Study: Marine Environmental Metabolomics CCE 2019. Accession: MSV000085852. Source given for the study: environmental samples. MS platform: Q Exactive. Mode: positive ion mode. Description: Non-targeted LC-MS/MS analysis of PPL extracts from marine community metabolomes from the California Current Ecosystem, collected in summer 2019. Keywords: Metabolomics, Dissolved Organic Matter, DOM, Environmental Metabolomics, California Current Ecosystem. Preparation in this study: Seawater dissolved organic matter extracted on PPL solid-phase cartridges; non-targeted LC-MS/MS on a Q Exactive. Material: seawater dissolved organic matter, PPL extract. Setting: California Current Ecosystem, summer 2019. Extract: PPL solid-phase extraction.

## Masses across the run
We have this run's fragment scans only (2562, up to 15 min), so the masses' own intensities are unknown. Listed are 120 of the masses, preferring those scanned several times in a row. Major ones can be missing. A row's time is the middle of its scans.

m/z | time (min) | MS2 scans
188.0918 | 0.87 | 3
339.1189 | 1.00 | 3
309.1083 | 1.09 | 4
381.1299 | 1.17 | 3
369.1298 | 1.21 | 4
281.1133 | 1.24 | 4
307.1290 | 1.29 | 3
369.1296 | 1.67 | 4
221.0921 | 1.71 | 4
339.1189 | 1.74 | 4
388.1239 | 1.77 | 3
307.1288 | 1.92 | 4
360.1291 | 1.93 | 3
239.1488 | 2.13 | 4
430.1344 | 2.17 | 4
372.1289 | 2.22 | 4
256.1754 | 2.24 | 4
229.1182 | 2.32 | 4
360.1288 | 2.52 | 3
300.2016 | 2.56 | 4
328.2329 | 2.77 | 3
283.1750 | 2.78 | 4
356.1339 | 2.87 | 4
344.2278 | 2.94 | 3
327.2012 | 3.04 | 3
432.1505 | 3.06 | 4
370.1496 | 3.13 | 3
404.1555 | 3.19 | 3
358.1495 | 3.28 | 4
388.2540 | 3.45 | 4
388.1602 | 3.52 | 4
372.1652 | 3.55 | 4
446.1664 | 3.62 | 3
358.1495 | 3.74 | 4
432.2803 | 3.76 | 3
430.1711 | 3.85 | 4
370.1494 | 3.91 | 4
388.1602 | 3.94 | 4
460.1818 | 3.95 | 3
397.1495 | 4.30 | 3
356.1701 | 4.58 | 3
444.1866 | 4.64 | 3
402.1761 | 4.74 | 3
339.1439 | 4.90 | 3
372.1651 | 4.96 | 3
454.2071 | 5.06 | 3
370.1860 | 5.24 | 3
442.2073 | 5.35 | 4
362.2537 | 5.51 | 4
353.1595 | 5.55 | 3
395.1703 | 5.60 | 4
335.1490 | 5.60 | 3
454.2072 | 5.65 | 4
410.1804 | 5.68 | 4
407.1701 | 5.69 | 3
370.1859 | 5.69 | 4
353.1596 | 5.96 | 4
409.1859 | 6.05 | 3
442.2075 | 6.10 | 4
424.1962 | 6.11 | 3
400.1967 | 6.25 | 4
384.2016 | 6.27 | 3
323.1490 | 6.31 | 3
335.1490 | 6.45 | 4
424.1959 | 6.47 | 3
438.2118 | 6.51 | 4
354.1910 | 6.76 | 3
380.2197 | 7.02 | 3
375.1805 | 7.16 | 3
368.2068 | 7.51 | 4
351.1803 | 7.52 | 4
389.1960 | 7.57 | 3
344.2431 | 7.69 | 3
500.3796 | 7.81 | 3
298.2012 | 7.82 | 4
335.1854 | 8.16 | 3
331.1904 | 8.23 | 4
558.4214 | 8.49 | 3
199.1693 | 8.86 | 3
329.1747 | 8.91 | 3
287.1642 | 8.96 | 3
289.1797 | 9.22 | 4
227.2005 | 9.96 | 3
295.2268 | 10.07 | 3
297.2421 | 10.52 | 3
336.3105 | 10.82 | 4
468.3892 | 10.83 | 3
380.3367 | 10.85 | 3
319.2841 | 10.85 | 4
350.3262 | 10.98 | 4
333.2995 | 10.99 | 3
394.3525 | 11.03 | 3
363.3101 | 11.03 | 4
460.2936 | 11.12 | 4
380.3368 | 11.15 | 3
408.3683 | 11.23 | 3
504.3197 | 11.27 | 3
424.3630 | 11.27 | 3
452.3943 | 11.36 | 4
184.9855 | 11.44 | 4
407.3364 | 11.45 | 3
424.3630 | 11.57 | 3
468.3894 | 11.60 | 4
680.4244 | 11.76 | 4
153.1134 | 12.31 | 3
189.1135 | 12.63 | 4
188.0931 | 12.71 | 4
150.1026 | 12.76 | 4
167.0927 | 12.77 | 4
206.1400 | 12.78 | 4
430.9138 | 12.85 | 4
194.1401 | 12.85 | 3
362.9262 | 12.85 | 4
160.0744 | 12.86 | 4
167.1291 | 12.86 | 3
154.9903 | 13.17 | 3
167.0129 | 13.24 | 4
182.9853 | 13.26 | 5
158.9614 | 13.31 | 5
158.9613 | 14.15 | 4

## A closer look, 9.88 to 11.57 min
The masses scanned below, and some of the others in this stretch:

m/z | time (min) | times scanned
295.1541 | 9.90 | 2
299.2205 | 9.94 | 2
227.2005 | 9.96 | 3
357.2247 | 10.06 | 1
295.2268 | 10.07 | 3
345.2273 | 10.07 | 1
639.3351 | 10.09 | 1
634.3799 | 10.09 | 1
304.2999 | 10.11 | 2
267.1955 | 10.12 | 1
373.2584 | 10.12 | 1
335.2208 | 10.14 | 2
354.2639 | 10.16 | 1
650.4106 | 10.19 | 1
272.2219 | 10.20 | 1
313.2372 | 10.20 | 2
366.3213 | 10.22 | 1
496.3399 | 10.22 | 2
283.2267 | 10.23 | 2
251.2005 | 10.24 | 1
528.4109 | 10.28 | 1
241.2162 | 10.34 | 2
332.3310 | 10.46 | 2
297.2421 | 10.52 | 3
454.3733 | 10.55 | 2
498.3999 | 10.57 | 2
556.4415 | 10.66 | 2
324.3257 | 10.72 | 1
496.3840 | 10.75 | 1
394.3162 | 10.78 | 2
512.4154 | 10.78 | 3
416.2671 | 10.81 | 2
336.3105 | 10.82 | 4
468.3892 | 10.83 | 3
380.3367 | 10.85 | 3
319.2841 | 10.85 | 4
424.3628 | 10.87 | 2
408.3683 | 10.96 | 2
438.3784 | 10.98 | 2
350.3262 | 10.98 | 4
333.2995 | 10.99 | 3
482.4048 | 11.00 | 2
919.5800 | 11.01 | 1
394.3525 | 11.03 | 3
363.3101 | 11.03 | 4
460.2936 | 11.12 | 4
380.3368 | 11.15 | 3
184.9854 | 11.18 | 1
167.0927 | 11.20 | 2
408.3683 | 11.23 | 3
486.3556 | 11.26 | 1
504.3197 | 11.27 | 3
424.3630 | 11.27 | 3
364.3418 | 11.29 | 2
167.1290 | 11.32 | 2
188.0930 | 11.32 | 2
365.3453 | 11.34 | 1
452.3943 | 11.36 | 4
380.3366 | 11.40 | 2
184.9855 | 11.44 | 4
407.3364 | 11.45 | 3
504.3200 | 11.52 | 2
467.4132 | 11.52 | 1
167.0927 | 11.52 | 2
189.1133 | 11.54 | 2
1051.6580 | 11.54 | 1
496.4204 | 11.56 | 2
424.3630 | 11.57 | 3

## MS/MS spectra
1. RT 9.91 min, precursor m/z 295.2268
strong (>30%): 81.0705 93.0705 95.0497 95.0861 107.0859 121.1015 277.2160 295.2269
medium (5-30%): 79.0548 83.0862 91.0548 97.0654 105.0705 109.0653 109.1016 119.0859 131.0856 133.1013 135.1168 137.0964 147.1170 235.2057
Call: Ion formula C18H31O3+; adduct and structure open.
Annotated peaks:
- 79.0548: C6H7+
- 81.0705: C6H9+
- 83.0862: C6H11+
- 91.0548: C7H7+
- 93.0705: C7H9+
- 95.0497: C6H7O+
- 95.0861: C7H11+
- 97.0654: C6H9O+
- 105.0705: C8H9+
- 107.0859: C8H11+
- 109.0653: C7H9O+
- 109.1016: C8H13+
- 119.0859: C9H11+
- 121.1015: C9H13+
- 131.0856: C10H11+
- 133.1013: C10H13+
- 135.1168: C10H15+
- 137.0964: C9H13O+
- 147.1170: C11H15+
- 235.2057: C16H27O+ (C2H4O2 lost)
- 277.2160: C18H29O2+ (H2O lost)
- 295.2269: C18H31O3+ precursor

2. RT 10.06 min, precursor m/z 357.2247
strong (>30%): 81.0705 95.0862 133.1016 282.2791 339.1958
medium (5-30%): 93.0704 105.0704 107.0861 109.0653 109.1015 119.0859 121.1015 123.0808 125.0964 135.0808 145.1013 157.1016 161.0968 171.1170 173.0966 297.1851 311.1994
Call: Small ions: 171.1170 C13H15+, 157.1016 C12H13+, 135.0808 C9H11O+, 133.1016 C10H13+, 125.0964 C8H13O+, 123.0808 C8H11O+, 121.1015 C9H13+, 119.0859 C9H11+, 109.1015 C8H13+, 109.0653 C7H9O+, 107.0861 C8H11+, 105.0704 C8H9+, 95.0862 C7H11+, 93.0704 C7H9+, 81.0705 C6H9+.

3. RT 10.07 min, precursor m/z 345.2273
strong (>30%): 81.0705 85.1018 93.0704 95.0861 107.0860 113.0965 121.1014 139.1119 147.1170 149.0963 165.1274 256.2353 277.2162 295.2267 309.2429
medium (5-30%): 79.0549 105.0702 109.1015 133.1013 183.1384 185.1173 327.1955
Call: Likely formula C18H32O6 ([M+H]+, ion C18H33O6+).
Annotated peaks:
- 79.0549: C6H7+
- 81.0705: C6H9+
- 85.1018: C6H13+
- 93.0704: C7H9+
- 95.0861: C7H11+
- 105.0702: C8H9+
- 107.0860: C8H11+
- 109.1015: C8H13+
- 113.0965: C7H13O+
- 121.1014: C9H13+
- 133.1013: C10H13+
- 139.1119: C9H15O+
- 147.1170: C11H15+
- 149.0963: C10H13O+
- 165.1274: C11H17O+
- 183.1384: C11H19O2+
- 185.1173: C10H17O3+

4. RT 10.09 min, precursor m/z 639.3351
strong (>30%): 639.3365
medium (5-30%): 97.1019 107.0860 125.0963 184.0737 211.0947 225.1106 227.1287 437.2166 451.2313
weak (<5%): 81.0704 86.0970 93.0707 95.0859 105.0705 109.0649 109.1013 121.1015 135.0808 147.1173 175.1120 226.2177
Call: Small ions: 147.1173 C11H15+, 135.0808 C9H11O+, 125.0963 C8H13O+, 121.1015 C9H13+, 109.1013 C8H13+, 109.0649 C7H9O+, 107.0860 C8H11+, 105.0705 C8H9+, 95.0859 C7H11+, 86.0970 C5H12N+, 81.0704 C6H9+.

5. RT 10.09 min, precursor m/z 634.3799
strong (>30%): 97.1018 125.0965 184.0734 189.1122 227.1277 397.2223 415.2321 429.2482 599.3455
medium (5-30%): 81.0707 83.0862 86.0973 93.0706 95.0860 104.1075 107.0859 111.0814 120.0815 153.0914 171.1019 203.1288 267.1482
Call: Tentative formulas, best first: C31H56NO12+, score 0.58. Assuming C31H56NO12+: fragments: 599.3455 C31H51O11+, 429.2482 C22H37O8+, 397.2223 C21H33O7+, 227.1277 C12H19O4+, 203.1288 C10H19O4+, 189.1122 C9H17O4+, 171.1019 C9H15O3+, 153.0914 C9H13O2+, 125.0965 C8H13O+, 111.0814 C7H11O+, 107.0859 C8H11+, 97.1018 C7H13+, 95.0860 C7H11+, 93.0706 C7H9+, 83.0862 C6H11+, 81.0707 C6H9+. Mass differences fit H2O + NH3 to 599.3455.

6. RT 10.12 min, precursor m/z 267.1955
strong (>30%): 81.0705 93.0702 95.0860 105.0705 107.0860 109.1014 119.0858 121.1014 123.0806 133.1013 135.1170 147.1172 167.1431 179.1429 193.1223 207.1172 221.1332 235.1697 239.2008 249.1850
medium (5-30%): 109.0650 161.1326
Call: Ion formula C16H27O3+; adduct and structure open.
Annotated peaks:
- 81.0705: C6H9+
- 93.0702: C7H9+
- 95.0860: C7H11+
- 105.0705: C8H9+
- 107.0860: C8H11+
- 109.0650: C7H9O+
- 109.1014: C8H13+
- 119.0858: C9H11+
- 121.1014: C9H13+
- 123.0806: C8H11O+
- 133.1013: C10H13+
- 135.1170: C10H15+
- 147.1172: C11H15+
- 161.1326: C12H17+
- 167.1431: C11H19O+
- 179.1429: C12H19O+ (C4H8O2 lost)
- 193.1223: C12H17O2+ (C4H10O lost)
- 235.1697: C15H23O2+ (CH4O lost)
- 239.2008: C15H27O2+ (CO lost)
- 249.1850: C16H25O2+ (H2O lost)

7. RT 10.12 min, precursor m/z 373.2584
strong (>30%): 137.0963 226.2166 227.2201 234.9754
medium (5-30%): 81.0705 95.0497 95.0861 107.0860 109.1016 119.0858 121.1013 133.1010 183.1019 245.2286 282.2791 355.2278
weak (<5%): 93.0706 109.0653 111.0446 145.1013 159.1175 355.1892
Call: Ion formula probably C20H37O6+.

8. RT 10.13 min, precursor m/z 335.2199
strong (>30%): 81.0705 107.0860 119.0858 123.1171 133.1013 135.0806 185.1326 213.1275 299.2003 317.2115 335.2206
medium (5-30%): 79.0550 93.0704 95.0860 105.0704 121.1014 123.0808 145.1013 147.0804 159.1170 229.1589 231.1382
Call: Ion formula probably C18H32NaO4+. Another ion of the same compound would help confirm this.
Annotated peaks:
- 79.0550: C6H7+
- 81.0705: C6H9+
- 93.0704: C7H9+
- 95.0860: C7H11+
- 105.0704: C8H9+
- 107.0860: C8H11+
- 119.0858: C9H11+
- 121.1014: C9H13+
- 123.0808: C8H11O+
- 123.1171: C9H15+
- 133.1013: C10H13+
- 135.0806: C9H11O+
- 147.0804: C10H11O+
- 159.1170: C12H15+
- 229.1589: C16H21O+
- 335.2206: C18H32NaO4+ precursor

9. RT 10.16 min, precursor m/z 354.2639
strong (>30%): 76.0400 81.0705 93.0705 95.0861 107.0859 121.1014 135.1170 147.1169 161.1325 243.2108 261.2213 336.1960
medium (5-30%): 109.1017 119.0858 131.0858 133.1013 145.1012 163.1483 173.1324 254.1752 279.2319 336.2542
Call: Ion formula probably C20H36NO4+. Another ion of the same compound would help confirm this.
Annotated peaks:
- 76.0400: C2H6NO2+
- 81.0705: C6H9+
- 93.0705: C7H9+
- 95.0861: C7H11+
- 107.0859: C8H11+
- 109.1017: C8H13+
- 119.0858: C9H11+
- 121.1014: C9H13+
- 131.0858: C10H11+
- 133.1013: C10H13+
- 135.1170: C10H15+
- 147.1169: C11H15+
- 161.1325: C12H17+
- 163.1483: C12H19+
- 173.1324: C13H17+
- 243.2108: C18H27+
- 254.1752: C14H24NO3+
- 261.2213: C18H29O+ (C2H7NO3 lost)
- 279.2319: C18H31O2+ (C2H5NO2 lost)
- 336.2542: C20H34NO3+ (H2O lost)

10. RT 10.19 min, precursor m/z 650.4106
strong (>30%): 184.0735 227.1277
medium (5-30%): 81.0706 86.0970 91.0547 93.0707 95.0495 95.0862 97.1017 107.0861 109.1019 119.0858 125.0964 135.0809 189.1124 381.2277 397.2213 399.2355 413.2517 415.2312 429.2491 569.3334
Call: Small ions: 135.0809 C9H11O+, 125.0964 C8H13O+, 119.0858 C9H11+, 109.1019 C8H13+, 107.0861 C8H11+, 97.1017 C7H13+, 95.0862 C7H11+, 95.0495 C6H7O+, 91.0547 C7H7+, 86.0970 C5H12N+.

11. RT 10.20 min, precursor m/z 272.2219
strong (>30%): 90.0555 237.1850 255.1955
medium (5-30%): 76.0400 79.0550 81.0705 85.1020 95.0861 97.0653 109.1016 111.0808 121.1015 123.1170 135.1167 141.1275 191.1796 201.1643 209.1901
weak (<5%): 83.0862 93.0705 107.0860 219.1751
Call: Ion formula C15H30NO3+; adduct and structure open.
Annotated peaks:
- 76.0400: C2H6NO2+
- 79.0550: C6H7+
- 81.0705: C6H9+
- 83.0862: C6H11+
- 85.1020: C6H13+
- 90.0555: C3H8NO2+
- 93.0705: C7H9+
- 95.0861: C7H11+
- 97.0653: C6H9O+
- 109.1016: C8H13+
- 111.0808: C7H11O+
- 121.1015: C9H13+
- 123.1170: C9H15+
- 135.1167: C10H15+
- 141.1275: C9H17O+
- 191.1796: C14H23+
- 201.1643: C15H21+
- 209.1901: C14H25O+ (CH5NO2 lost)
- 219.1751: C15H23O+ (2 H2O + NH3 lost)
- 237.1850: C15H25O2+ (H2O + NH3 lost)
- 255.1955: C15H27O3+ (NH3 lost)

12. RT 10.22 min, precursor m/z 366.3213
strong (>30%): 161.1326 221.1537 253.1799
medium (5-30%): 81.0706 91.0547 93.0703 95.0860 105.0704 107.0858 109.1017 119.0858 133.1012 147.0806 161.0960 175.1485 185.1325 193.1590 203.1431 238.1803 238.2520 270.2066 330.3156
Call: Ion formula C19H44NO5+; adduct and structure open. This scan alone may not settle the call. Some main peaks are unassigned, so the spectrum may be mixed.

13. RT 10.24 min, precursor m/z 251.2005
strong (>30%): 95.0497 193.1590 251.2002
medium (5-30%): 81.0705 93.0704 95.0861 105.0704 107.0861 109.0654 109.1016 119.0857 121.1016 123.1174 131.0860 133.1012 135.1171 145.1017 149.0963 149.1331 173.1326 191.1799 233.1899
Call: Ion formula C16H27O2+; adduct and structure open.
Annotated peaks:
- 81.0705: C6H9+
- 93.0704: C7H9+
- 95.0497: C6H7O+
- 95.0861: C7H11+
- 105.0704: C8H9+
- 107.0861: C8H11+
- 109.0654: C7H9O+
- 109.1016: C8H13+
- 119.0857: C9H11+
- 121.1016: C9H13+
- 123.1174: C9H15+
- 131.0860: C10H11+
- 133.1012: C10H13+
- 135.1171: C10H15+
- 149.0963: C10H13O+
- 149.1331: C11H17+
- 173.1326: C13H17+
- 191.1799: C14H23+ (C2H4O2 lost)
- 193.1590: C13H21O+ (C3H6O lost)
- 233.1899: C16H25O+ (H2O lost)
- 251.2002: C16H27O2+ precursor

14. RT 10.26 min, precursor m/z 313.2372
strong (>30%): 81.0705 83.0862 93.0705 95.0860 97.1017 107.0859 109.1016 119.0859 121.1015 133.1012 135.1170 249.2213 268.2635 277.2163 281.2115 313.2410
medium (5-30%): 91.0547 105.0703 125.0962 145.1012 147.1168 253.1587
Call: Ion formula C18H33O4+; adduct and structure open.
Annotated peaks:
- 81.0705: C6H9+
- 83.0862: C6H11+
- 91.0547: C7H7+
- 93.0705: C7H9+
- 95.0860: C7H11+
- 97.1017: C7H13+
- 105.0703: C8H9+
- 107.0859: C8H11+
- 109.1016: C8H13+
- 119.0859: C9H11+
- 121.1015: C9H13+
- 125.0962: C8H13O+
- 133.1012: C10H13+
- 135.1170: C10H15+
- 147.1168: C11H15+
- 249.2213: C17H29O+ (CH2O2 + H2O lost)
- 277.2163: C18H29O2+ (2 H2O lost)
- 281.2115: C17H29O3+ (CH4O lost)
- 313.2410: C18H33O4+ precursor

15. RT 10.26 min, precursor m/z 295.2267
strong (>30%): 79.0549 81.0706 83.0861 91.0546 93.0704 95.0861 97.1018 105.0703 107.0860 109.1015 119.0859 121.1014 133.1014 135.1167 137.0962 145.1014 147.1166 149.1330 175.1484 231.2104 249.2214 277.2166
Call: Ion formula C18H31O3+; adduct and structure open.
Annotated peaks:
- 79.0549: C6H7+
- 81.0706: C6H9+
- 83.0861: C6H11+
- 91.0546: C7H7+
- 93.0704: C7H9+
- 95.0861: C7H11+
- 97.1018: C7H13+
- 105.0703: C8H9+
- 107.0860: C8H11+
- 109.1015: C8H13+
- 119.0859: C9H11+
- 121.1014: C9H13+
- 133.1014: C10H13+
- 135.1167: C10H15+
- 137.0962: C9H13O+
- 147.1166: C11H15+
- 149.1330: C11H17+
- 175.1484: C13H19+
- 231.2104: C17H27+ (CH2O2 + H2O lost)
- 249.2214: C17H29O+ (CH2O2 lost)
- 277.2166: C18H29O2+ (H2O lost)

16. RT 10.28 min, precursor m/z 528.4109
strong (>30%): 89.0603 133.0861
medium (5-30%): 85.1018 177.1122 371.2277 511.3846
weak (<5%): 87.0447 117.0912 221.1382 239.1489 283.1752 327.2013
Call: [M+NH4]+ of C26H54O9; a weak lead is CCCCCCCCCCOCCOCCOCCOCCOCCOCCOCCOCCO or something close to it. Likely class: Organooxygen compounds.
Annotated peaks:
- 85.1018: C6H13+
- 87.0447: C4H7O2+
- 89.0603: C4H9O2+
- 133.0861: C6H13O3+
- 177.1122: C8H17O4+
- 371.2277: C16H35O9+
- 511.3846: C26H55O9+ (NH3 lost)

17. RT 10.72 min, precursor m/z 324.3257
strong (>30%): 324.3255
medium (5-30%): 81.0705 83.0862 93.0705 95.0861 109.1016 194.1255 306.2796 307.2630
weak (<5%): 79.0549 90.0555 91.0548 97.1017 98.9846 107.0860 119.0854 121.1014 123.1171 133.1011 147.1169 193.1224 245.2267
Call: Tentative formulas, best first: C21H42NO+, score 0.64. If right, neutral C21H41NO, [M+H]+. Assuming C21H42NO+: peaks explained: 147.1169 C11H15+, 133.1011 C10H13+, 123.1171 C9H15+, 121.1014 C9H13+, 119.0854 C9H11+, 109.1016 C8H13+, 107.0860 C8H11+, 97.1017 C7H13+, 95.0861 C7H11+, 93.0705 C7H9+, 91.0548 C7H7+, 83.0862 C6H11+, 81.0705 C6H9+, 79.0549 C6H7+.

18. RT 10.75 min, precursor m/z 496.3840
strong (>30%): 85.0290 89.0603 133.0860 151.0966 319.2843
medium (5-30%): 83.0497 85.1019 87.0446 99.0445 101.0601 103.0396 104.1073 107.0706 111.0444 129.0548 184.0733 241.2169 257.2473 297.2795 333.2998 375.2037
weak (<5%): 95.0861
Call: Ion formula probably C25H54NO8+.
Annotated peaks:
- 83.0497: C5H7O+
- 85.0290: C4H5O2+
- 85.1019: C6H13+
- 87.0446: C4H7O2+
- 89.0603: C4H9O2+
- 95.0861: C7H11+
- 99.0445: C5H7O2+
- 101.0601: C5H9O2+
- 103.0396: C4H7O3+
- 107.0706: C4H11O3+
- 111.0444: C6H7O2+
- 129.0548: C6H9O3+
- 133.0860: C6H13O3+
- 151.0966: C6H15O4+
- 241.2169: C15H29O2+
- 257.2473: C16H33O2+
- 319.2843: C18H39O4+
- 333.2998: C19H41O4+

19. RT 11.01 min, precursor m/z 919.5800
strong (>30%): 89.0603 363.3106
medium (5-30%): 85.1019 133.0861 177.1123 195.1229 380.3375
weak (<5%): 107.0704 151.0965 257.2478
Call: Small ions: 133.0861 C6H13O3+, 89.0603 C4H9O2+. Commonly read as 133.0861 (polyethylene glycol unit), 89.0603 (polyethylene glycol unit), though other structures fit.

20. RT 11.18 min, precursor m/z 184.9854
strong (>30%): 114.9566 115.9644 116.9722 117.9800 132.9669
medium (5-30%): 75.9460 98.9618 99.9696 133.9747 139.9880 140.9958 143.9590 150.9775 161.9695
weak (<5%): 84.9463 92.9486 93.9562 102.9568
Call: Reads as inorganic or metal-containing ion.

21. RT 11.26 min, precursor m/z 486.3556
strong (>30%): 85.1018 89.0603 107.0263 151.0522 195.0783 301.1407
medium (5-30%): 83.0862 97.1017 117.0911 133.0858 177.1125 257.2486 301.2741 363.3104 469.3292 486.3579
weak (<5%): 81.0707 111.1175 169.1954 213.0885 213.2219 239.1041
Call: [M+NH4]+ of C24H49ClO6; a weak lead is CCCCCCCCCCCCOCCOCCOCCOCCOCCOCCCl or something close to it. Likely class: Organooxygen compounds.
Annotated peaks:
- 83.0862: C6H11+
- 85.1018: C6H13+
- 97.1017: C7H13+
- 107.0263: C4H8ClO+
- 111.1175: C8H15+
- 117.0911: C6H13O2+
- 151.0522: C6H12ClO2+
- 195.0783: C8H16ClO3+
- 239.1041: C10H20ClO4+
- 257.2486: C16H33O2+
- 363.3104: C20H43O5+
- 469.3292: C24H50ClO6+ (NH3 lost)
- 486.3579: C24H53ClNO6+ precursor

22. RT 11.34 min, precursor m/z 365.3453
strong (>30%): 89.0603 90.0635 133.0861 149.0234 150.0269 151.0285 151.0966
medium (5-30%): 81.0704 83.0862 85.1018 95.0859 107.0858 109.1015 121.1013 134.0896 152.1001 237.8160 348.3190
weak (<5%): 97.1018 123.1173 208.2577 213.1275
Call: Ion formula probably C20H46NO4+. What was isolated is the M+1 isotope of that ion.

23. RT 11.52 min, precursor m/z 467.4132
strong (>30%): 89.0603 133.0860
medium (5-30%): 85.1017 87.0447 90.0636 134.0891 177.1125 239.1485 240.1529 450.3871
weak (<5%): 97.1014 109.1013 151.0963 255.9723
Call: Likely formula C25H52O6 ([M+NH4]+, ion C25H56NO6+). Likely class: Organooxygen compounds. What was isolated is the M+1 isotope of that ion.

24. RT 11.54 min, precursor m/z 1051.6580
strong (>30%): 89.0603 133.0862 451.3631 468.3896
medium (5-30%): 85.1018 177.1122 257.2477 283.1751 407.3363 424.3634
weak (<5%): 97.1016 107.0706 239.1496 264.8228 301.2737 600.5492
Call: Small ions: 133.0862 C6H13O3+, 89.0603 C4H9O2+, 85.1018 C6H13+. Commonly read as 133.0862 (polyethylene glycol unit), 89.0603 (polyethylene glycol unit), though other structures fit.

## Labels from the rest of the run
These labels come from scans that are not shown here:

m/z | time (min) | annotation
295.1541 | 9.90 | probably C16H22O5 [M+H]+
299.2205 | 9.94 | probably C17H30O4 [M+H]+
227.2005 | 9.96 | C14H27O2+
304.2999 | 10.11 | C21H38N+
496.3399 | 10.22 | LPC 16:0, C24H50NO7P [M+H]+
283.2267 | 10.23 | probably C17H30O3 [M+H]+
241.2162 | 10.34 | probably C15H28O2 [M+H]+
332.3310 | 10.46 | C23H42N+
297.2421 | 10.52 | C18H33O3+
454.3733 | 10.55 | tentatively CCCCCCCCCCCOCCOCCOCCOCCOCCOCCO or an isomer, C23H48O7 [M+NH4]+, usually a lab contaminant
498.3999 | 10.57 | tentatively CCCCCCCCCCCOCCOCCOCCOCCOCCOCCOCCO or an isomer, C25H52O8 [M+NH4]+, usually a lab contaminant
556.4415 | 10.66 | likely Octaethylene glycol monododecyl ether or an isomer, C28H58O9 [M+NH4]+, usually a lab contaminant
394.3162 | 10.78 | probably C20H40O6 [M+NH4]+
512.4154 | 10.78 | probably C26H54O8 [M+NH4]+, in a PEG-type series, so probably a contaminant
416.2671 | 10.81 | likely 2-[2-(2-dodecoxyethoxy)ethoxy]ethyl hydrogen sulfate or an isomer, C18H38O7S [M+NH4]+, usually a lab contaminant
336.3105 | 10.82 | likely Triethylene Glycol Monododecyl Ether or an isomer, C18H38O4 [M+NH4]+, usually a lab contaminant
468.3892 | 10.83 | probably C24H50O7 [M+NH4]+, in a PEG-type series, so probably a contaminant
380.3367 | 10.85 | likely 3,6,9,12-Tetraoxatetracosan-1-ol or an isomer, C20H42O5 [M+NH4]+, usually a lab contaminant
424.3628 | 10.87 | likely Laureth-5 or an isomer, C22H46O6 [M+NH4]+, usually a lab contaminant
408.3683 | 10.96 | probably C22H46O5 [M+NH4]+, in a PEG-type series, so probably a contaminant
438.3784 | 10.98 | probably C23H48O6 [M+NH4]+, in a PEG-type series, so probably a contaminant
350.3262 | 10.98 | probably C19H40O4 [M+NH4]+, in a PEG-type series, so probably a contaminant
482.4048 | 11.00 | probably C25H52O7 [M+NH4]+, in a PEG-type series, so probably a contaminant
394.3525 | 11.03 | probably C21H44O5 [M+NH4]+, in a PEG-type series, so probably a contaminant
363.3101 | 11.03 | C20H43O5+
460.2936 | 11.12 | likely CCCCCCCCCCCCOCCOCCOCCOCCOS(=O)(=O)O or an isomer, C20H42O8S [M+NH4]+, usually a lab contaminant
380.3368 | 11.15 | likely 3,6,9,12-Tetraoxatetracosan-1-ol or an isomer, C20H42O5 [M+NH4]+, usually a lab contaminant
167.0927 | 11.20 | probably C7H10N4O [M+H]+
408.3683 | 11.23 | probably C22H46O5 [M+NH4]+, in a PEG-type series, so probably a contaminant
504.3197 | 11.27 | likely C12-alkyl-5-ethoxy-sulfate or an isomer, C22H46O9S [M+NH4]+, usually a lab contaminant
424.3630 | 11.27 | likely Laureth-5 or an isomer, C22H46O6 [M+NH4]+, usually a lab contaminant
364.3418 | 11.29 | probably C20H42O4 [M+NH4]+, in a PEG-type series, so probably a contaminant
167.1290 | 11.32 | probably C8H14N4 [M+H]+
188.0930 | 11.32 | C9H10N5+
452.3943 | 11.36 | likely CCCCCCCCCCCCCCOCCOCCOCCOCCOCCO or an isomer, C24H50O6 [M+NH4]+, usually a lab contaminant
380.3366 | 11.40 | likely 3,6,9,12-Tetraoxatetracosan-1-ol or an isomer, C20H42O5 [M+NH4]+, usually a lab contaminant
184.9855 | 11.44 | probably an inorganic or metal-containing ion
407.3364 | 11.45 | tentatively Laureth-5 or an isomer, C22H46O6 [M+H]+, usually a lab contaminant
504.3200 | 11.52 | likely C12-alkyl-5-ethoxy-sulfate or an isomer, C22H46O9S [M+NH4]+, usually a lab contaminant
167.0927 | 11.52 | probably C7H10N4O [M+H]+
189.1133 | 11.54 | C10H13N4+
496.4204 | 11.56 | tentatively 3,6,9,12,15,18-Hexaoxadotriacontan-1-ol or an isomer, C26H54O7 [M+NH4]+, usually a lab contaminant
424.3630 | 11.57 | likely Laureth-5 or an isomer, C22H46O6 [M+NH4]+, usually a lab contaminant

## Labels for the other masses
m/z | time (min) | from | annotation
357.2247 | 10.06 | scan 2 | unassigned
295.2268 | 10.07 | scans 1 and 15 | C18H31O3+
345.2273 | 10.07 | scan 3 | probably C18H32O6 [M+H]+
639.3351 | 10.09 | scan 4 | unassigned
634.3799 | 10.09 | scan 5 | unassigned
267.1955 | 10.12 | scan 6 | C16H27O3+
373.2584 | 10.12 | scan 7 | tentatively C20H37O6+
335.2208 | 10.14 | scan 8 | tentatively C18H32NaO4+
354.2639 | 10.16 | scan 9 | tentatively C20H36NO4+
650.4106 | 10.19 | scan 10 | unassigned
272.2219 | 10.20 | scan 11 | C15H30NO3+
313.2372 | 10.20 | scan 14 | C18H33O4+
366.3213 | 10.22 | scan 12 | probably C19H44NO5+ (the spectrum may be mixed), in a PEG-type series, so probably a contaminant
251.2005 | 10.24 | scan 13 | C16H27O2+
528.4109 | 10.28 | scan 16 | tentatively CCCCCCCCCCOCCOCCOCCOCCOCCOCCOCCOCCO or an isomer, C26H54O9 [M+NH4]+, usually a lab contaminant
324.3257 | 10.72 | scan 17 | unassigned
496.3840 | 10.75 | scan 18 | tentatively C25H54NO8+
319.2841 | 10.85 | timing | probably [M+H]+ of the molecule that gives 336.3105 (likely Triethylene Glycol Monododecyl Ether or an isomer), usually a lab contaminant
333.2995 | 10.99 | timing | probably [M+H]+ of the molecule that gives 350.3262 (C19H40O4), in a PEG-type series, so probably a contaminant
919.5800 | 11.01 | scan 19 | unassigned
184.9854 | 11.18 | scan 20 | probably an inorganic or metal-containing ion
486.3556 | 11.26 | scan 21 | tentatively CCCCCCCCCCCCOCCOCCOCCOCCOCCOCCCl or an isomer, C24H49ClO6 [M+NH4]+, usually a lab contaminant
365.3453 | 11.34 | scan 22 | perhaps an isotope peak of C20H46NO4+
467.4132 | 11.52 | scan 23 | perhaps an isotope peak of C25H56NO6+
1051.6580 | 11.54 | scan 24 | unassigned

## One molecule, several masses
- At 10.82 min, 2 masses probably come from one molecule, likely Triethylene Glycol Monododecyl Ether or an isomer (C18H38O4), usually a lab contaminant: 336.3105 [M+NH4]+ and 319.2841 [M+H]+.
- At 10.98 min, 2 masses probably come from one molecule, C19H40O4, in a PEG-type series, so probably a contaminant: 350.3262 [M+NH4]+ and 333.2995 [M+H]+.